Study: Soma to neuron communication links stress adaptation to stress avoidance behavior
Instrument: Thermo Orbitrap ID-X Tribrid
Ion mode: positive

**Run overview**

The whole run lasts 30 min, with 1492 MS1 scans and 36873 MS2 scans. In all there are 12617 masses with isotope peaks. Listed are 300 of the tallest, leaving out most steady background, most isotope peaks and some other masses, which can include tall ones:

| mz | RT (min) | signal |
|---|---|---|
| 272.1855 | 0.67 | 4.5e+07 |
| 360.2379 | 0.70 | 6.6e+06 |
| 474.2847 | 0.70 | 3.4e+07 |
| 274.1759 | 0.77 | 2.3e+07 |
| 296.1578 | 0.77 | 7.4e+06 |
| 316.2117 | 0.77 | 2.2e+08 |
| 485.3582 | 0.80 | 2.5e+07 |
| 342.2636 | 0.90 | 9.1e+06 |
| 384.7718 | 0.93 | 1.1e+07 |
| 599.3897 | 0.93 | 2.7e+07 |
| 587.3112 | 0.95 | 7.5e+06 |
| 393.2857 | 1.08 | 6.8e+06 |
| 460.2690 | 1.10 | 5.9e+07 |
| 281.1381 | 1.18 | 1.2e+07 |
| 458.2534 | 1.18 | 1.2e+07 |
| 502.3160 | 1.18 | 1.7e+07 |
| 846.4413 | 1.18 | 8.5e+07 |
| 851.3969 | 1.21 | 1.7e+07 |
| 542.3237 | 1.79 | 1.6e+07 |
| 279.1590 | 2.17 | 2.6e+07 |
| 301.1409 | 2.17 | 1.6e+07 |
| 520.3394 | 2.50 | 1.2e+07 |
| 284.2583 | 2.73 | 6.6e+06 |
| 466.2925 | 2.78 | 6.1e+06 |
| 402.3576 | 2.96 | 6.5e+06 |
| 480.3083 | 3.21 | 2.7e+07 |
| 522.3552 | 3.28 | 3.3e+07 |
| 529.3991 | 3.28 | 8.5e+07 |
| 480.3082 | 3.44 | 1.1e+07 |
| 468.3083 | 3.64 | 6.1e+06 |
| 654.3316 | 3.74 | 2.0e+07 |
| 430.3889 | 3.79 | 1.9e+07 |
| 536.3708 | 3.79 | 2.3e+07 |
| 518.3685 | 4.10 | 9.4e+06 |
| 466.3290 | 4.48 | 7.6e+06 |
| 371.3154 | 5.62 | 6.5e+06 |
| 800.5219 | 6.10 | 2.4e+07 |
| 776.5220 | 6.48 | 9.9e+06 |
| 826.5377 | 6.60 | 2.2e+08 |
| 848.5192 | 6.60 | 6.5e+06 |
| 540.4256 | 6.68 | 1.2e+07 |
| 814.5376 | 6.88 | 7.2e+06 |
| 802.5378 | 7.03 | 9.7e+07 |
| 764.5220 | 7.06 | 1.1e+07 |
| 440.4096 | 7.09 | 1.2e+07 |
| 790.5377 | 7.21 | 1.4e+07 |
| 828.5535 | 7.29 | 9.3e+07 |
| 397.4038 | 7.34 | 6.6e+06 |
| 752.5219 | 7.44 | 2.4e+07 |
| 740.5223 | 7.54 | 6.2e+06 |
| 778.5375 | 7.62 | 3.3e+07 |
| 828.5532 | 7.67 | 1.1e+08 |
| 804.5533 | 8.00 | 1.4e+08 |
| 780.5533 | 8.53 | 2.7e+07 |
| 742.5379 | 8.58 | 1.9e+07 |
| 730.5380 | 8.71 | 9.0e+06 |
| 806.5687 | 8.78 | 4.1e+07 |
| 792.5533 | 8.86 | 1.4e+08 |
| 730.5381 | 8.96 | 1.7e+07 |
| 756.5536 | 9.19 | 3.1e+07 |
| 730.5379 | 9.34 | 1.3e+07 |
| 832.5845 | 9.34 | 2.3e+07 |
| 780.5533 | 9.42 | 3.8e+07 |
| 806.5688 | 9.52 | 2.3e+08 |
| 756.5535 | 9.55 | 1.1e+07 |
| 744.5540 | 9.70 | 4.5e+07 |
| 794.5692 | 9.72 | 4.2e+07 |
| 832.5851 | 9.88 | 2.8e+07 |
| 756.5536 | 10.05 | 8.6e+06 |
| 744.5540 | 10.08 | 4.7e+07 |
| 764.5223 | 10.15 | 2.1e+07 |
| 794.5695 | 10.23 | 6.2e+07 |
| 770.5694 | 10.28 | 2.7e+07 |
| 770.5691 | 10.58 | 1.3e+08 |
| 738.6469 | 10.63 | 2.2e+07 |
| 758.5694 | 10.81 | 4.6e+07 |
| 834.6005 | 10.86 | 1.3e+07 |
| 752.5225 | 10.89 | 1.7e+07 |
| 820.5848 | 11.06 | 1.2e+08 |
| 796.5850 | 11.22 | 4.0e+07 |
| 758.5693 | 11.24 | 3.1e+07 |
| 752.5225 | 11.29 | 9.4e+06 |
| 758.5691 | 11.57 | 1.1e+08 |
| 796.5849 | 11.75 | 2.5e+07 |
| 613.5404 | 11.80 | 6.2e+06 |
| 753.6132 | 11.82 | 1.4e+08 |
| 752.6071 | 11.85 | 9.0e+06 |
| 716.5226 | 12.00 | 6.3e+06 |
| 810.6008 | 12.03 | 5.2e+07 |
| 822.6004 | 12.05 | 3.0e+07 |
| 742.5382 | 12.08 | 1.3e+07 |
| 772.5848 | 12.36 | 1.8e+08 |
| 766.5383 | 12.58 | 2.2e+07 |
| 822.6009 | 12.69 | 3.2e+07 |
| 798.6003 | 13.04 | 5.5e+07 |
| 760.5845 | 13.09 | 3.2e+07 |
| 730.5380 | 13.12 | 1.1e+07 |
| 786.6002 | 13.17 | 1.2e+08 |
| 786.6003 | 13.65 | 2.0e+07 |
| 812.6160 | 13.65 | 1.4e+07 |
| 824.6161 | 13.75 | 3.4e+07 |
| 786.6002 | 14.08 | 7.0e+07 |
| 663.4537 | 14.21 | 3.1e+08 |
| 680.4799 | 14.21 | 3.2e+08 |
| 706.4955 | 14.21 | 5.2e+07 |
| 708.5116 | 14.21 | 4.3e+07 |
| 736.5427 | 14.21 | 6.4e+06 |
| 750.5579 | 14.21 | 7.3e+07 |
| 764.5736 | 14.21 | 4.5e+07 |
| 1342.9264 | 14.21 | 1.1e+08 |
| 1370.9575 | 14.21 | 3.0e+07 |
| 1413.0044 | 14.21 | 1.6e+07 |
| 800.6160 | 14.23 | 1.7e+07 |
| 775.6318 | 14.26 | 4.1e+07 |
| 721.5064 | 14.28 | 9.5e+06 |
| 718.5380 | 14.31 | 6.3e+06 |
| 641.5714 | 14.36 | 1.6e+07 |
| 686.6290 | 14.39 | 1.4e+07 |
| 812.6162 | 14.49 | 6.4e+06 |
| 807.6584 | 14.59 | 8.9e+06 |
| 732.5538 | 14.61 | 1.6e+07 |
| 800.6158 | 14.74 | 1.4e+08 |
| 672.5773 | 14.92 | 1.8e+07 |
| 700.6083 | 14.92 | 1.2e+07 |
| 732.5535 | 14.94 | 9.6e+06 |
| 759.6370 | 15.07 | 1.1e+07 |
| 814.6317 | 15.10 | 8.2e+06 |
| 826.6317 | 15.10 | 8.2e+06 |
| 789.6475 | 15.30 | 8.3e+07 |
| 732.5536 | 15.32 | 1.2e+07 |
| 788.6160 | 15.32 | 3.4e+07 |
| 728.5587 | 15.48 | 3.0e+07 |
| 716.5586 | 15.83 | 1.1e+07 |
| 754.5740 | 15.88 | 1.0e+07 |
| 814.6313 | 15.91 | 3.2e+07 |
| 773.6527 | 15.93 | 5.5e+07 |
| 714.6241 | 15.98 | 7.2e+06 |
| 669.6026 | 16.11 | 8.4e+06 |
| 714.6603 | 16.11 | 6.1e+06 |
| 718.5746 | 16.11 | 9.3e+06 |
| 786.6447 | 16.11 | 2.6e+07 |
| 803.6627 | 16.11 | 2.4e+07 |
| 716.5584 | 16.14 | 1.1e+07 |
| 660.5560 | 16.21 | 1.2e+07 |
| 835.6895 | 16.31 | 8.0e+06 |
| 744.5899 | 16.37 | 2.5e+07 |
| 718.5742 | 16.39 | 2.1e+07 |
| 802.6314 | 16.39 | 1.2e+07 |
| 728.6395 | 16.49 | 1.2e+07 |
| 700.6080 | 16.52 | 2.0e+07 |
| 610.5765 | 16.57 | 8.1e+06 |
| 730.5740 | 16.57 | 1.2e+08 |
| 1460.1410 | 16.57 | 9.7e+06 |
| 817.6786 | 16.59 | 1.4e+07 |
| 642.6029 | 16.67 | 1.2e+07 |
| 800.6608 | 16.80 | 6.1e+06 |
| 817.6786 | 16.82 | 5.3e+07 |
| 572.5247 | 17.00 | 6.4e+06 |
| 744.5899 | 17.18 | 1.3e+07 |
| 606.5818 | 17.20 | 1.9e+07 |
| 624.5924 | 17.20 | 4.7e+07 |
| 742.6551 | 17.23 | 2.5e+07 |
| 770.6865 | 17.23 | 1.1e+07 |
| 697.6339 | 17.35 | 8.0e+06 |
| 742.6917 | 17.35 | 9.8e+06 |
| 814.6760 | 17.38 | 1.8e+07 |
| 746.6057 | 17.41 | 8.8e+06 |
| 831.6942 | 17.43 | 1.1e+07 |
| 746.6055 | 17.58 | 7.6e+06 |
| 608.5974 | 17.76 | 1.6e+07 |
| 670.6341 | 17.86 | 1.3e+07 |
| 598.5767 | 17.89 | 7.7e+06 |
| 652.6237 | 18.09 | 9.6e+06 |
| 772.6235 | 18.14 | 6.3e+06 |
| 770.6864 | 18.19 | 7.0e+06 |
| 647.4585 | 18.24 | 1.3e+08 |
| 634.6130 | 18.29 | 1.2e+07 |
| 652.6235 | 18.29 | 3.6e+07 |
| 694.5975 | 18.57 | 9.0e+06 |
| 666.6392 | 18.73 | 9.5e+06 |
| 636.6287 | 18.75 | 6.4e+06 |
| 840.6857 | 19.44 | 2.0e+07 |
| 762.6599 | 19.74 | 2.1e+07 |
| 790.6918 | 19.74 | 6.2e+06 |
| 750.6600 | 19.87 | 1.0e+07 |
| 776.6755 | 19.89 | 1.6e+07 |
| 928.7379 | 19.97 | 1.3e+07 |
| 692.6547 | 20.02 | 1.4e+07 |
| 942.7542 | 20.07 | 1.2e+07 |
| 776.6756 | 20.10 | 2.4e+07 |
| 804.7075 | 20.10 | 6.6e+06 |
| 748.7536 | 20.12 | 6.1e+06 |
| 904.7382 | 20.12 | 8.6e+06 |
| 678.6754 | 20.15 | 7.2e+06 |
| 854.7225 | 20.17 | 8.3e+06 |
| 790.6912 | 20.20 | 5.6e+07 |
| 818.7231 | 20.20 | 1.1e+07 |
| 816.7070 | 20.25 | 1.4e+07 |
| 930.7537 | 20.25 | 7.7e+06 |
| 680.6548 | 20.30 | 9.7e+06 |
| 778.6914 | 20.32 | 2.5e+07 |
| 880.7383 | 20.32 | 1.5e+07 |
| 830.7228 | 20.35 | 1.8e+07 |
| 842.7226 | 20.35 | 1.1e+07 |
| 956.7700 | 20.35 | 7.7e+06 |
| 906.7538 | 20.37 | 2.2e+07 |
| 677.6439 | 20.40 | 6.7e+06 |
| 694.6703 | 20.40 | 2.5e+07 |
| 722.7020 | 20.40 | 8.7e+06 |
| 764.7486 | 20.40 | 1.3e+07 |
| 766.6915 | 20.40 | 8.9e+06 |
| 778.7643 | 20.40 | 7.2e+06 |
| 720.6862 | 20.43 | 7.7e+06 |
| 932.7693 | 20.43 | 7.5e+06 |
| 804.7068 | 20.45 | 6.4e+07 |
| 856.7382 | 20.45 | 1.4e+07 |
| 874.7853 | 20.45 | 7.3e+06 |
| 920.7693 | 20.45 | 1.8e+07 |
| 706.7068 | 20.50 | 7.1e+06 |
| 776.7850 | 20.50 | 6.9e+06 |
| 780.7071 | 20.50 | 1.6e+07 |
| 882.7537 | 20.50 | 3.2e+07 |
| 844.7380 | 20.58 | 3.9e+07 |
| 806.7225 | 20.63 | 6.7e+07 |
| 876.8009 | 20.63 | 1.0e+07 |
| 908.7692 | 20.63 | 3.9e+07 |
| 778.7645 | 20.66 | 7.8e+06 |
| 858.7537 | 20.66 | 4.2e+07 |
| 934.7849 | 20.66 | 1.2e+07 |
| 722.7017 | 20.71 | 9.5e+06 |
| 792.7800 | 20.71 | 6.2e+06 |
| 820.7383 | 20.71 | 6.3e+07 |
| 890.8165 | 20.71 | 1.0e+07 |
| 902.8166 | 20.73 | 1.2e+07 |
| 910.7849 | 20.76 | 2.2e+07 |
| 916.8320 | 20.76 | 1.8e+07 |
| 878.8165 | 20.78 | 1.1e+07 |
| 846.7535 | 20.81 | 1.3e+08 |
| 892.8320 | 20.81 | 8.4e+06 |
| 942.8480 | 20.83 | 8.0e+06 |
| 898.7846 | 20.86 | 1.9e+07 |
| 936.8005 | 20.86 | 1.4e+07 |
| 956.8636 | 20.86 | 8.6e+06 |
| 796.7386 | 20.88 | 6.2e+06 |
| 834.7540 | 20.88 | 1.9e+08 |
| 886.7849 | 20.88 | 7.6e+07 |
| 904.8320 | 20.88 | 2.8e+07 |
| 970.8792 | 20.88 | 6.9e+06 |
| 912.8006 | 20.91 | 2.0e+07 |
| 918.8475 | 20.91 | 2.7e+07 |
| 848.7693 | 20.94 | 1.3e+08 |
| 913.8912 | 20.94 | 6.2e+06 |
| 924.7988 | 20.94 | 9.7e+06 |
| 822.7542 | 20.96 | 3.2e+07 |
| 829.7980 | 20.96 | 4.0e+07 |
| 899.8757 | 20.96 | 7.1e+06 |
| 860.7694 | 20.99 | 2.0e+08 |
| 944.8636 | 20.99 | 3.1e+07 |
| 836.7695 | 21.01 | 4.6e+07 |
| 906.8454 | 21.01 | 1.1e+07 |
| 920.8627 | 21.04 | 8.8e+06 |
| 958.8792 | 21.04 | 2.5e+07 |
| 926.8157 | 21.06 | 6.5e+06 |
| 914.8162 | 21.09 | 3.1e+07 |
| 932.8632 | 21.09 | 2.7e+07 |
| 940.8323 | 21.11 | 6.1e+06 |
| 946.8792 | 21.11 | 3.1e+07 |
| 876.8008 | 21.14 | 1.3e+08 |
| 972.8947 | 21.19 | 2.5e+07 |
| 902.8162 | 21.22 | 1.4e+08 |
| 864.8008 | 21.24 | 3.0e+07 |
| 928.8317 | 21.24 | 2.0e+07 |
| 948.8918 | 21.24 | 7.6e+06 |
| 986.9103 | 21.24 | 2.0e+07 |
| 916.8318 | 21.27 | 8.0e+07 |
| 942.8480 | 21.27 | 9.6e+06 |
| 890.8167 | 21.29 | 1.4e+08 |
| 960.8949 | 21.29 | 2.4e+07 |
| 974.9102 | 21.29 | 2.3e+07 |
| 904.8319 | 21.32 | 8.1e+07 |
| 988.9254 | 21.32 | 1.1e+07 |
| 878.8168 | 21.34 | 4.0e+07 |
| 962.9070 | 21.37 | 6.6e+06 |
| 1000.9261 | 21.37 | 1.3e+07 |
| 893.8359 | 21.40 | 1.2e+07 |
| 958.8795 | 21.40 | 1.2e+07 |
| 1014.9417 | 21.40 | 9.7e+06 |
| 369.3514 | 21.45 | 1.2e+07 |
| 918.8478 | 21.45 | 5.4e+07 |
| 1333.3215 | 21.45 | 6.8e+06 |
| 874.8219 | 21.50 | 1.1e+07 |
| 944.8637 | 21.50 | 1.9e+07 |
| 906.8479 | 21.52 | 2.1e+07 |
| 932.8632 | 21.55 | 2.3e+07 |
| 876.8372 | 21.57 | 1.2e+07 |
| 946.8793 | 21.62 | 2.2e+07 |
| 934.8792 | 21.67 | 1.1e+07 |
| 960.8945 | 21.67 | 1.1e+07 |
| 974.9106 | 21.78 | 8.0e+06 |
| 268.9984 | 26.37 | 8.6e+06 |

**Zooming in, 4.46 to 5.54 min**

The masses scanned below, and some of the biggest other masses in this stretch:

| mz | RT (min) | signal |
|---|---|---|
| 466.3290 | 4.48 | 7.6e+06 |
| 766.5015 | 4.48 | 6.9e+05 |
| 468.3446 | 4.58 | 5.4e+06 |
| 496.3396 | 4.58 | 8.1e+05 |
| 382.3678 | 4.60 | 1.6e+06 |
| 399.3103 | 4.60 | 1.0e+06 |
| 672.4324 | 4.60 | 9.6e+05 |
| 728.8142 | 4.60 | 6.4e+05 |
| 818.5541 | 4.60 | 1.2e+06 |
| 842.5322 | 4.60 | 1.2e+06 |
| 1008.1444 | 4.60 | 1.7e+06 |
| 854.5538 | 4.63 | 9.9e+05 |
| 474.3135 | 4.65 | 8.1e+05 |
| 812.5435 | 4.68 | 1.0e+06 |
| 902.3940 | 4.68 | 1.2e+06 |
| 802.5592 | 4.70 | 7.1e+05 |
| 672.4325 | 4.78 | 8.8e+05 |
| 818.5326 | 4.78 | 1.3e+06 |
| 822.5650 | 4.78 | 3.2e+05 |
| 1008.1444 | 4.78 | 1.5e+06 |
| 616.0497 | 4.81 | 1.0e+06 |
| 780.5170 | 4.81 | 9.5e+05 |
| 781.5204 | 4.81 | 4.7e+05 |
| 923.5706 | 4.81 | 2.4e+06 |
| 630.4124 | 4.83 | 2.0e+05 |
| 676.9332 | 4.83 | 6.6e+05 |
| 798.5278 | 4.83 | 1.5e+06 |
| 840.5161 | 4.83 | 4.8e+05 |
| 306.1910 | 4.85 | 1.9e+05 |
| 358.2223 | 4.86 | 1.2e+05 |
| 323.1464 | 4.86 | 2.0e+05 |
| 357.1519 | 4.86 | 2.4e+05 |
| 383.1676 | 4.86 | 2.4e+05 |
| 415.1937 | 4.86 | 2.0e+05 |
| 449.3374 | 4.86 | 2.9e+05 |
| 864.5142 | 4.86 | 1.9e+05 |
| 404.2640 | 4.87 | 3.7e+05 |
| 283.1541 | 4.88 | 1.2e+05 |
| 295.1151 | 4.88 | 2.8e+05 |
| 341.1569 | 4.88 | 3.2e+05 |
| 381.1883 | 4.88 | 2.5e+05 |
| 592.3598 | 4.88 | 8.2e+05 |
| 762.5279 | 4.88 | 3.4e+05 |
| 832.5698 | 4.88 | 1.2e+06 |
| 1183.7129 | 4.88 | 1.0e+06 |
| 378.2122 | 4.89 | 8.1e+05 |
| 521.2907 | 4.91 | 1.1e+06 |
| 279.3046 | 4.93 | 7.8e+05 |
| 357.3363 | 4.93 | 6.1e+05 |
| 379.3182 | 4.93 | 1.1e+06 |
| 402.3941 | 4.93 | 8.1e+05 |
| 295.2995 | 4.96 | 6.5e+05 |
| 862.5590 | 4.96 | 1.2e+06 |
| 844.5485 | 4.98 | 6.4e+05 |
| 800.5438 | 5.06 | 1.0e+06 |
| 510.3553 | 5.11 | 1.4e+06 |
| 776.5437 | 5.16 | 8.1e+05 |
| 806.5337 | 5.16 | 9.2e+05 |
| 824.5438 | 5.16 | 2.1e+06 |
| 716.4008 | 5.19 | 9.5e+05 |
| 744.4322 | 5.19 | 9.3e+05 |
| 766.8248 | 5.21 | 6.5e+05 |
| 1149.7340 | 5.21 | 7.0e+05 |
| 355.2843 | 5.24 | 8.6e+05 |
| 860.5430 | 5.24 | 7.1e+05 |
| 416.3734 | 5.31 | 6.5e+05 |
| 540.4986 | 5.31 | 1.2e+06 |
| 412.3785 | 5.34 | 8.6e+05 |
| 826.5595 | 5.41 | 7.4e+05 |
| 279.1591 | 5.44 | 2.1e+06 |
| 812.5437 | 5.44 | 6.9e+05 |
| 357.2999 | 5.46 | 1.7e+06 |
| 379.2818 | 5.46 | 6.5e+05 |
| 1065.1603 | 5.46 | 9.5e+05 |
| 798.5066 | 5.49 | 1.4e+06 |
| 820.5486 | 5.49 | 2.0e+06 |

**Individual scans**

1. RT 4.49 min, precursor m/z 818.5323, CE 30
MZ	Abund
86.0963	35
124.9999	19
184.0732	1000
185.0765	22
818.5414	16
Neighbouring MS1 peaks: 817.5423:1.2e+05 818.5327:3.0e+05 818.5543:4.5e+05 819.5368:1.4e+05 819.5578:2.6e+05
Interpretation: Lipid PC 38:8;O (C46H76NO9P, [M+H]+); chains and positions are not fixed. (p = 0.94).
Fragment ions: 184.0732 C5H15NO4P+

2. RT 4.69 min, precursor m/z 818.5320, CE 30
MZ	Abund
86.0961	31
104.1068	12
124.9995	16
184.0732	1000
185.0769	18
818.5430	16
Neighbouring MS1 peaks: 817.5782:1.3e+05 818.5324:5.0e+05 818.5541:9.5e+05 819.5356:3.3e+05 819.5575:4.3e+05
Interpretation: Lipid PC 38:8;O (C46H76NO9P, [M+H]+); chains and positions are not fixed. (p = 0.94).
Fragment ions: 184.0732 C5H15NO4P+

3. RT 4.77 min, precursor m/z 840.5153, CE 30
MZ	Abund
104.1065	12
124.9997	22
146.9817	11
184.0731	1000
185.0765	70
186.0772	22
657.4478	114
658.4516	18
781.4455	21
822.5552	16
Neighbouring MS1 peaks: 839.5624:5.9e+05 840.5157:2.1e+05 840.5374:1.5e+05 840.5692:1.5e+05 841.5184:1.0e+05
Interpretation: This mass peaks at the same time as that of scan 1, and the two masses fit one molecule, C46H76NO9P, as [M+H]+ there and [M+Na]+ here. That would make the ion C46H76NNaO9P+.

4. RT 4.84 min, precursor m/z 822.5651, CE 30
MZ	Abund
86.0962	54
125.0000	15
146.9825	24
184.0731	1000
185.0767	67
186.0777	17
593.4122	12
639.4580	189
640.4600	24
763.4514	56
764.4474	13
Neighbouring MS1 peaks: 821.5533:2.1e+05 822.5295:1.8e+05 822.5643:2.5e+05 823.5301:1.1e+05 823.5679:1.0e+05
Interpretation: Likely the lipid PC 38:6;O (C46H80NO9P, [M+H]+). (p = 0.87).
Fragment ions: 639.4580 C33H68O9P+; 184.0731 C5H15NO4P+; 86.0962 C5H12N+

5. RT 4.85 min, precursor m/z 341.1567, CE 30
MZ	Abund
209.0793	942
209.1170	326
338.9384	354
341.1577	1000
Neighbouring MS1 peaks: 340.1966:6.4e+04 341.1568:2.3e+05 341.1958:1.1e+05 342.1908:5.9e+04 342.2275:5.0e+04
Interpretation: Best ion formula, uncertain: C15H26NaO7+. A better scan would help confirm this.

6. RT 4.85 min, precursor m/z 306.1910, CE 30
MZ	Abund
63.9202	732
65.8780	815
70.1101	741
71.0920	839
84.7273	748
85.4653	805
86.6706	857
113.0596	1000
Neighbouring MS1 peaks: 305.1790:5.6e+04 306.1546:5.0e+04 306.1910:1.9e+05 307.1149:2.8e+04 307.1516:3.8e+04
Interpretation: Best ion formula, uncertain: C14H28NO6+. Some main peaks are unassigned, so the spectrum may be mixed.

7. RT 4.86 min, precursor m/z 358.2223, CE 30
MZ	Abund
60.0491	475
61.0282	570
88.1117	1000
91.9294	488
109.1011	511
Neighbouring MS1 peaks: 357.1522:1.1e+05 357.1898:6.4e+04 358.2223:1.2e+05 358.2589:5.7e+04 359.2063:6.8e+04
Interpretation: Best ion formula, uncertain: C18H32NO6+. (p = 0.51) The spectrum may be mixed.
Fragment ions: 109.1011 C8H13+; 88.1117 C5H14N+; 61.0282 C2H5O2+

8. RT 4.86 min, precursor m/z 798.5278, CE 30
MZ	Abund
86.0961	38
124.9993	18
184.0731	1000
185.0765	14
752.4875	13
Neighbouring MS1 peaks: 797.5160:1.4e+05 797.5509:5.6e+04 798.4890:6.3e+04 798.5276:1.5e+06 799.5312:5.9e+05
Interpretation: Best ion formula, uncertain: C43H77NO10P+. (p = 0.89). Class: Glycerophospholipids.
Fragment ions: 184.0731 C5H15NO4P+

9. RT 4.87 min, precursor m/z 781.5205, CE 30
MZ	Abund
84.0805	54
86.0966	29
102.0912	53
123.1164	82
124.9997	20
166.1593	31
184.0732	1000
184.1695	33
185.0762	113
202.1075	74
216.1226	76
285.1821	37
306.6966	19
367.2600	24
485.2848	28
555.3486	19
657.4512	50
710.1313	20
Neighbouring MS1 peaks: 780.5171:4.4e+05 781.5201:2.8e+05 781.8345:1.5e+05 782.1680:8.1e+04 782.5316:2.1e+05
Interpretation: Best ion formula, uncertain: C43H75NO9P+. (p = 0.77) Class: Glycerophospholipids. The selected precursor is its M+1 isotope peak. The spectrum may be mixed.

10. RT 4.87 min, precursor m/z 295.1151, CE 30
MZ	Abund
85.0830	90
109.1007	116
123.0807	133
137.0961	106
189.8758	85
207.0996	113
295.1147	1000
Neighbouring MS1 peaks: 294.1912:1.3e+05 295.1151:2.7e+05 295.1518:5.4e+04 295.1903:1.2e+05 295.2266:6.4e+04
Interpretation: Likely formula C13H20O6 ([M+Na]+, ion C13H20NaO6+). This ion alone may not settle the call. (p = 0.87).
Fragment ions: 295.1147 C13H20NaO6+ (precursor); 207.0996 C10H16NaO3+ (C3H4O3 lost); 137.0961 C9H13O+; 123.0807 C8H11O+; 109.1007 C8H13+

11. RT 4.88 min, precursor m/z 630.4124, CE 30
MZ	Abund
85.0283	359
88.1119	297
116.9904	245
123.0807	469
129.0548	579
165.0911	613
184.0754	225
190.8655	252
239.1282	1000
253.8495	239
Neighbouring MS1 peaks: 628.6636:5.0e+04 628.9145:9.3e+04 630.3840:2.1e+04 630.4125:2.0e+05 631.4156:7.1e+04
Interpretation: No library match. Candidate ion formulas, none certain: C33H61NO8P+, score 0.75. Top candidate: [M+H]+ of C33H60NO8P. Assuming C33H61NO8P+: fragment formulas: 239.1282 C13H19O4+, 184.0754 C12H10NO+, 165.0911 C10H13O2+, 129.0548 C6H9O3+, 123.0807 C8H11O+, 88.1119 C5H14N+, 85.0283 C4H5O2+.

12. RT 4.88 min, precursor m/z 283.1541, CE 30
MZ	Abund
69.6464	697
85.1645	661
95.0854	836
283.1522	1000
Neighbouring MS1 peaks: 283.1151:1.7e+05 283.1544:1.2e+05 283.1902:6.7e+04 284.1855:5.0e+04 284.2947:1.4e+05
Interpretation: Best ion formula, uncertain: C15H23O5+. A better scan would help confirm this. The spectrum may be mixed.

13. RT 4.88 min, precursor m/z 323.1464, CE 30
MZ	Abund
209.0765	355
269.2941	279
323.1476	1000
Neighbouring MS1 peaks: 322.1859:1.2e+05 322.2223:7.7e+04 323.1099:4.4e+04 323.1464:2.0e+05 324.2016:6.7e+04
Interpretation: Best ion formula, uncertain: C15H24NaO6+. This ion alone may not settle the call.

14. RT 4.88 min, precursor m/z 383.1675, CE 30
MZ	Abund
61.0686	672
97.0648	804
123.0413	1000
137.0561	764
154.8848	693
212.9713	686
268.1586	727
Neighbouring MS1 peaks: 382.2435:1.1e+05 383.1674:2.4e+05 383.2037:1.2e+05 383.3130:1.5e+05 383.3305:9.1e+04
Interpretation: The ion is C17H28NaO8+. This ion alone may not settle the call. The spectrum may be mixed.

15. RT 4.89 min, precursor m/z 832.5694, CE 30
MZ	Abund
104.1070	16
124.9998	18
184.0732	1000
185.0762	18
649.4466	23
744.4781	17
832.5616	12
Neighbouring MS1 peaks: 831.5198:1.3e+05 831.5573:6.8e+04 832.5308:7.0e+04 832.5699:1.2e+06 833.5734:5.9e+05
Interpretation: Best ion formula, uncertain: C44H83NO11P+. (p = 0.72). Class: Glycerophospholipids.
Chance of each structure for C44H82NO11P [M+H]+: p-isopgf2-pc, CCCCCCCCCCCCCCCC(=O)OCC(COP(=O)([O-])OCC[N+](C)(C)C)OC(=O)CCCC=CCC1C(O)CC(O)C1C=CC(O)CCCCC 10%; CCCCCCCCCCCCCCCC(=O)OC(COC(=O)CCCCCCC1C(O)CC(=O)C1C=CC(O)CCCCC)COP(=O)([O-])OCC[N+](C)(C)C 3%; not listed 87%
Fragment ions: 832.5616 C44H83NO11P+ (precursor); 184.0732 C5H15NO4P+

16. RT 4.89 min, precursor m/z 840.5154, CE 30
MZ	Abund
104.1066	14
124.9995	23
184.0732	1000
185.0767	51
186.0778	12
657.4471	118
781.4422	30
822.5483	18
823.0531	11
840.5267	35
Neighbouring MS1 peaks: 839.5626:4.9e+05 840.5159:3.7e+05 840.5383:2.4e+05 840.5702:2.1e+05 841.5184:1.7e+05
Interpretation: This mass peaks at the same time as that of scan 1, and the two masses fit one molecule, C46H76NO9P, as [M+H]+ there and [M+Na]+ here. So this ion is probably C46H76NNaO9P+.

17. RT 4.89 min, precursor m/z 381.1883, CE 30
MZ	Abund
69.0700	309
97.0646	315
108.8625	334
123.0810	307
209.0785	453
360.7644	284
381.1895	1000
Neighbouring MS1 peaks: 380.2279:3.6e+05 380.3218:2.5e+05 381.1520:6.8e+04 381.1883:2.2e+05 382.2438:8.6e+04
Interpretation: Best ion formula, uncertain: C18H30NaO7+. This ion alone may not settle the call. (p = 0.84) The spectrum may be mixed.
Fragment ions: 381.1895 C18H30NaO7+ (precursor); 209.0785 C9H14NaO4+; 123.0810 C8H11O+; 97.0646 C6H9O+; 69.0700 C5H9+

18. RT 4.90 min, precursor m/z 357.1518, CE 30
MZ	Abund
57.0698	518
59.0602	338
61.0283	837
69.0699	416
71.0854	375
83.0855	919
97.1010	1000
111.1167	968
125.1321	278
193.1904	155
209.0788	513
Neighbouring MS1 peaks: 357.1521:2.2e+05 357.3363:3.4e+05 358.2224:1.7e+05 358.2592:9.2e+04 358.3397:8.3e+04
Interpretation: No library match. Candidate ion formulas, none certain: C13H21N6O6+, score 0.57. Top candidate: [M+H]+ of C13H20N6O6. Assuming C13H21N6O6+: assigned product ions: 125.1321 C9H17+, 111.1167 C8H15+, 97.1010 C7H13+, 83.0855 C6H11+, 71.0854 C5H11+, 69.0699 C5H9+, 61.0283 C2H5O2+, 59.0602 C2H7N2+, 57.0698 C4H9+. The spectrum may be mixed.

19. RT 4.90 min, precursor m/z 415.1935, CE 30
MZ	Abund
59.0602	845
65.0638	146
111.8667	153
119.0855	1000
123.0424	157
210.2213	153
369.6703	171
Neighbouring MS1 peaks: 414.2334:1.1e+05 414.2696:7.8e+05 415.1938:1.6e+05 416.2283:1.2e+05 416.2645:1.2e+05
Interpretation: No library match. No formula scored well. Small ions: 119.0855 C9H11+, 59.0602 C2H7N2+. The spectrum may be mixed.

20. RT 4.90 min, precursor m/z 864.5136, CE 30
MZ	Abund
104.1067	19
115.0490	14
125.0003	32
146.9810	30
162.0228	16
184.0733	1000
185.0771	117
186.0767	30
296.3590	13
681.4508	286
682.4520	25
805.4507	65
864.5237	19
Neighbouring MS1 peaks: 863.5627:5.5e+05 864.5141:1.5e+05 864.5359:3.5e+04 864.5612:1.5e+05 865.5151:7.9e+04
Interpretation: Best ion formula, uncertain: C45H80KNO10P+. This ion alone may not settle the call. (p = 0.55) The spectrum may be mixed.
Fragment ions: 864.5237 C45H80KNO10P+ (precursor); 681.4508 C43H64KNO3+•

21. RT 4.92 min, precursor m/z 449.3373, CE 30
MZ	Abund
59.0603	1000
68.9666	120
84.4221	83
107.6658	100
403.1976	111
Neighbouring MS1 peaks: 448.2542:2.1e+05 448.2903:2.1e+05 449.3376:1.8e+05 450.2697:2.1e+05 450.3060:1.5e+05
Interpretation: Best ion formula, uncertain: C26H45N2O4+. (p = 0.61).
Fragment ions: 59.0603 C2H7N2+

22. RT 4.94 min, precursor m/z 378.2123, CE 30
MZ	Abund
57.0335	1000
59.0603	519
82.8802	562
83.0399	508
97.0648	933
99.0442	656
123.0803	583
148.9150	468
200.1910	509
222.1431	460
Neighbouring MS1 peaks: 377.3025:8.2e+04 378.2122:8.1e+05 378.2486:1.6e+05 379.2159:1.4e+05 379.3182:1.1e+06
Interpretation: Likely formula C17H28O8 ([M+NH4]+, ion C17H32NO8+). A better scan would help confirm this. (p = 0.86).
Chance of each structure for C17H28O8 [M+NH4]+: C(OCC(COCC1CO1)(COCC1CO1)COCC1CO1)C1CO1 34%; CCC(=O)OCC(COC(=O)CC)(COC(=O)CC)COC(=O)CC 5%; not listed 61%
Fragment ions: 123.0803 C8H11O+; 99.0442 C5H7O2+; 97.0648 C6H9O+; 57.0335 C3H5O+

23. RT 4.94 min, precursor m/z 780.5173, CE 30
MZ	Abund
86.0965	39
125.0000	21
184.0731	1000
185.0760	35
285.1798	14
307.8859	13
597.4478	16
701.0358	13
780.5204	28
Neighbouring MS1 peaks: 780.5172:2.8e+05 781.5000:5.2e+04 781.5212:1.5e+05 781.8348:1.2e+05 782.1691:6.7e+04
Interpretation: Best ion formula, uncertain: C43H75NO9P+. (p = 0.68). Class: Glycerophospholipids.
Fragment ions: 780.5204 C43H75NO9P+ (precursor); 184.0731 C5H15NO4P+

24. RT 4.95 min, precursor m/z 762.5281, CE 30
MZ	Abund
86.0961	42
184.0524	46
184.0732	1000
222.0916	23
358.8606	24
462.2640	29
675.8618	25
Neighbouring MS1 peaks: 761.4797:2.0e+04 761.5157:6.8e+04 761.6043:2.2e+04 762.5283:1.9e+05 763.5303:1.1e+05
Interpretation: The ion is C40H77NO10P+. (p = 0.93). Class: Glycerophospholipids.
Fragment ions: 184.0732 C5H15NO4P+; 86.0961 C5H12N+

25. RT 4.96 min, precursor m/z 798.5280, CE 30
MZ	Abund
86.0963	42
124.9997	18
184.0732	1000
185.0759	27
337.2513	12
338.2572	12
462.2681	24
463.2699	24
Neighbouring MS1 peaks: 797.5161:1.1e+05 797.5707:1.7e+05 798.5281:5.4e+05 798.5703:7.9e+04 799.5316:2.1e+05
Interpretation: Best ion formula, uncertain: C43H77NO10P+. (p = 0.89).
Fragment ions: 184.0732 C5H15NO4P+; 86.0963 C5H12N+

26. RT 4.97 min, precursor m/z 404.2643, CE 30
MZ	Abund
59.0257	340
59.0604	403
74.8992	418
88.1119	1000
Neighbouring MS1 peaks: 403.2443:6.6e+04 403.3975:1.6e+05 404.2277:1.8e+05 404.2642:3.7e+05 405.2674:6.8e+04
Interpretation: Best ion formula, uncertain: C20H38NO7+. A better scan would help confirm this. Some main peaks are unassigned, so the spectrum may be mixed.

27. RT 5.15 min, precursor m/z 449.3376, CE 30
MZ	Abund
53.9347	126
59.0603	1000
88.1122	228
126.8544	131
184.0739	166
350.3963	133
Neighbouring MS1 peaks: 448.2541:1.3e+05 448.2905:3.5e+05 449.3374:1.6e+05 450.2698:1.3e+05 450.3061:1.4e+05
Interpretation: Best ion formula, uncertain: C26H45N2O4+. A better scan would help confirm this. (p = 0.82).
Fragment ions: 88.1122 C5H14N+; 59.0603 C2H7N2+

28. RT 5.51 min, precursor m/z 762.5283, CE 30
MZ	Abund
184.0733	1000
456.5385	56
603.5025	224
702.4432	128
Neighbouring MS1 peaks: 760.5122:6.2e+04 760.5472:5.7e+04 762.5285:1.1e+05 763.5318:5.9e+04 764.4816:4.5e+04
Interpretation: The ion is C40H77NO10P+. (p = 0.90).
Fragment ions: 184.0733 C5H15NO4P+

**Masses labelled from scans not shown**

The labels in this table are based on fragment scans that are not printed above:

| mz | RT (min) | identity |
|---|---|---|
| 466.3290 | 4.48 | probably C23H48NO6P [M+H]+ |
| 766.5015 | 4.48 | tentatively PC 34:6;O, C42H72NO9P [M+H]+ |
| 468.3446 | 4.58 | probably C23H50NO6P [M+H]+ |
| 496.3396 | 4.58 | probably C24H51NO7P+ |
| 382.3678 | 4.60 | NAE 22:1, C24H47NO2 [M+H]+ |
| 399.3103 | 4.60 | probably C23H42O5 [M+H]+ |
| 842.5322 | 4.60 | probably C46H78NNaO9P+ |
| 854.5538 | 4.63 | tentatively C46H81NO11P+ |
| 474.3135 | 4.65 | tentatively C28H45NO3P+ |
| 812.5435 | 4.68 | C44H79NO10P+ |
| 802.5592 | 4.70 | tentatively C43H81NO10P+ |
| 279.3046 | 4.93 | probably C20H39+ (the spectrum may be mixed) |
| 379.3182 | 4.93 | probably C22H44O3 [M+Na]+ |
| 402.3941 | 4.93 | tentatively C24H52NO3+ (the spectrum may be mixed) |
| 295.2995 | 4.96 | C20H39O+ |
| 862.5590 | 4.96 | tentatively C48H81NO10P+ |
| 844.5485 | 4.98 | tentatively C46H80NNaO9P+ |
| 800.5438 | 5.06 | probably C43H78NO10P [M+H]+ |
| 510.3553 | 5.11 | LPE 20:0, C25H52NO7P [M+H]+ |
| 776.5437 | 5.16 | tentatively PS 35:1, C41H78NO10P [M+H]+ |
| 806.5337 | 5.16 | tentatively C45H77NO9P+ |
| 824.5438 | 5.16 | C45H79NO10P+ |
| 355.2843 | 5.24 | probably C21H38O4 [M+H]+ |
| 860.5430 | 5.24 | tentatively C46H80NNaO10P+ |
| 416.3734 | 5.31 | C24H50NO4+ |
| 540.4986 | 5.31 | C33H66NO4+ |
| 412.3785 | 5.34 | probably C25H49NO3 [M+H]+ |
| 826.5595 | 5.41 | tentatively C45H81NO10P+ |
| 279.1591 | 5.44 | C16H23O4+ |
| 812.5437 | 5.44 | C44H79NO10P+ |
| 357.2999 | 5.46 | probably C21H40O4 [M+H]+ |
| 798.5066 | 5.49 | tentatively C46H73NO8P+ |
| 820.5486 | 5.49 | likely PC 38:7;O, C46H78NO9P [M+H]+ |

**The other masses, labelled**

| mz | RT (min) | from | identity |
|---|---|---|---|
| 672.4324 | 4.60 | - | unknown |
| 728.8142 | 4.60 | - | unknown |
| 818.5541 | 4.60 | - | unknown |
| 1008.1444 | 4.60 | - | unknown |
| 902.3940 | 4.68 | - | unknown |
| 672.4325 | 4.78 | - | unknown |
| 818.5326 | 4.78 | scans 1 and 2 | PC 38:8;O, C46H76NO9P [M+H]+ |
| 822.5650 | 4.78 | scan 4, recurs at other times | likely PC 38:6;O, C46H80NO9P [M+H]+ (perhaps background, or a peak's tail) |
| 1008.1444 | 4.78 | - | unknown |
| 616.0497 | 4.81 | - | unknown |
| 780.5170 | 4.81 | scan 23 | tentatively C43H75NO9P+ |
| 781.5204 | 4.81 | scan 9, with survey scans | probably an isotope peak of 780.5170 |
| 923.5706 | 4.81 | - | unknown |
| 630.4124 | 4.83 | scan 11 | unknown |
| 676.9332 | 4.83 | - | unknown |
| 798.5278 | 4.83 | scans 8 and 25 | tentatively C43H77NO10P+ |
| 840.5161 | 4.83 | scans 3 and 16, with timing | probably [M+Na]+ of the molecule that gives 818.5326 (PC 38:8;O) |
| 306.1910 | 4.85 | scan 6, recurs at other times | tentatively C14H28NO6+ (the spectrum may be mixed) (perhaps background, or a peak's tail) |
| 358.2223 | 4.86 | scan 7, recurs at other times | tentatively C18H32NO6+ (the spectrum may be mixed) (perhaps background, or a peak's tail) |
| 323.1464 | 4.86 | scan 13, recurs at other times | tentatively C15H24NaO6+ (perhaps background, or a peak's tail) |
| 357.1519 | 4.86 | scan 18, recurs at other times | unknown (perhaps background, or a peak's tail) |
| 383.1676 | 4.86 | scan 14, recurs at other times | probably C17H28NaO8+ (the spectrum may be mixed) (perhaps background, or a peak's tail) |
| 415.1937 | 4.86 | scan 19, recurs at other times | unknown (perhaps background, or a peak's tail) |
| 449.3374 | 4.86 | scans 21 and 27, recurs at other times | tentatively C26H45N2O4+ (perhaps background, or a peak's tail) |
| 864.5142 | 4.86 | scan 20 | tentatively C45H80KNO10P+ (the spectrum may be mixed) |
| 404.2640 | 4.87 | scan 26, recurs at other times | tentatively C20H38NO7+ (the spectrum may be mixed) (perhaps background, or a peak's tail) |
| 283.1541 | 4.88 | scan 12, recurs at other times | tentatively C15H23O5+ (the spectrum may be mixed) (perhaps background, or a peak's tail) |
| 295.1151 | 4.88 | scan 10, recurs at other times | probably C13H20O6 [M+Na]+ (perhaps background, or a peak's tail) |
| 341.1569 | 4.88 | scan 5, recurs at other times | tentatively C15H26NaO7+ (perhaps background, or a peak's tail) |
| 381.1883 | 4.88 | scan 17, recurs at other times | tentatively C18H30NaO7+ (the spectrum may be mixed) (perhaps background, or a peak's tail) |
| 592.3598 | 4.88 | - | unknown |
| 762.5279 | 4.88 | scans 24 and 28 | C40H77NO10P+ |
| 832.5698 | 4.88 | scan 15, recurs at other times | tentatively C44H83NO11P+ (perhaps background, or a peak's tail) |
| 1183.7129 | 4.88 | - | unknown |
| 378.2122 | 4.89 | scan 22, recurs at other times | probably C17H28O8 [M+NH4]+ (perhaps background, or a peak's tail) |
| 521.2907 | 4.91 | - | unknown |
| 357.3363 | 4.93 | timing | probably [M+H]+ of the molecule that gives 379.3182 (C22H44O3) |
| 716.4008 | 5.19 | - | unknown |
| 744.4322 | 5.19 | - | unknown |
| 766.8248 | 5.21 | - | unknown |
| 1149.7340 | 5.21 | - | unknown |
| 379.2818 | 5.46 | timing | probably [M+Na]+ of the molecule that gives 357.2999 (C21H40O4) |
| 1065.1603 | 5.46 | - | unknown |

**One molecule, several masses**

- At 4.78 min, 2 masses probably come from one molecule, PC 38:8;O (C46H76NO9P): 818.5326 [M+H]+ and 840.5161 [M+Na]+.
- At 4.93 min, 2 masses probably come from one molecule, C22H44O3: 379.3182 [M+Na]+ and 357.3363 [M+H]+.
- At 5.46 min, 2 masses probably come from one molecule, C21H40O4: 357.2999 [M+H]+ and 379.2818 [M+Na]+.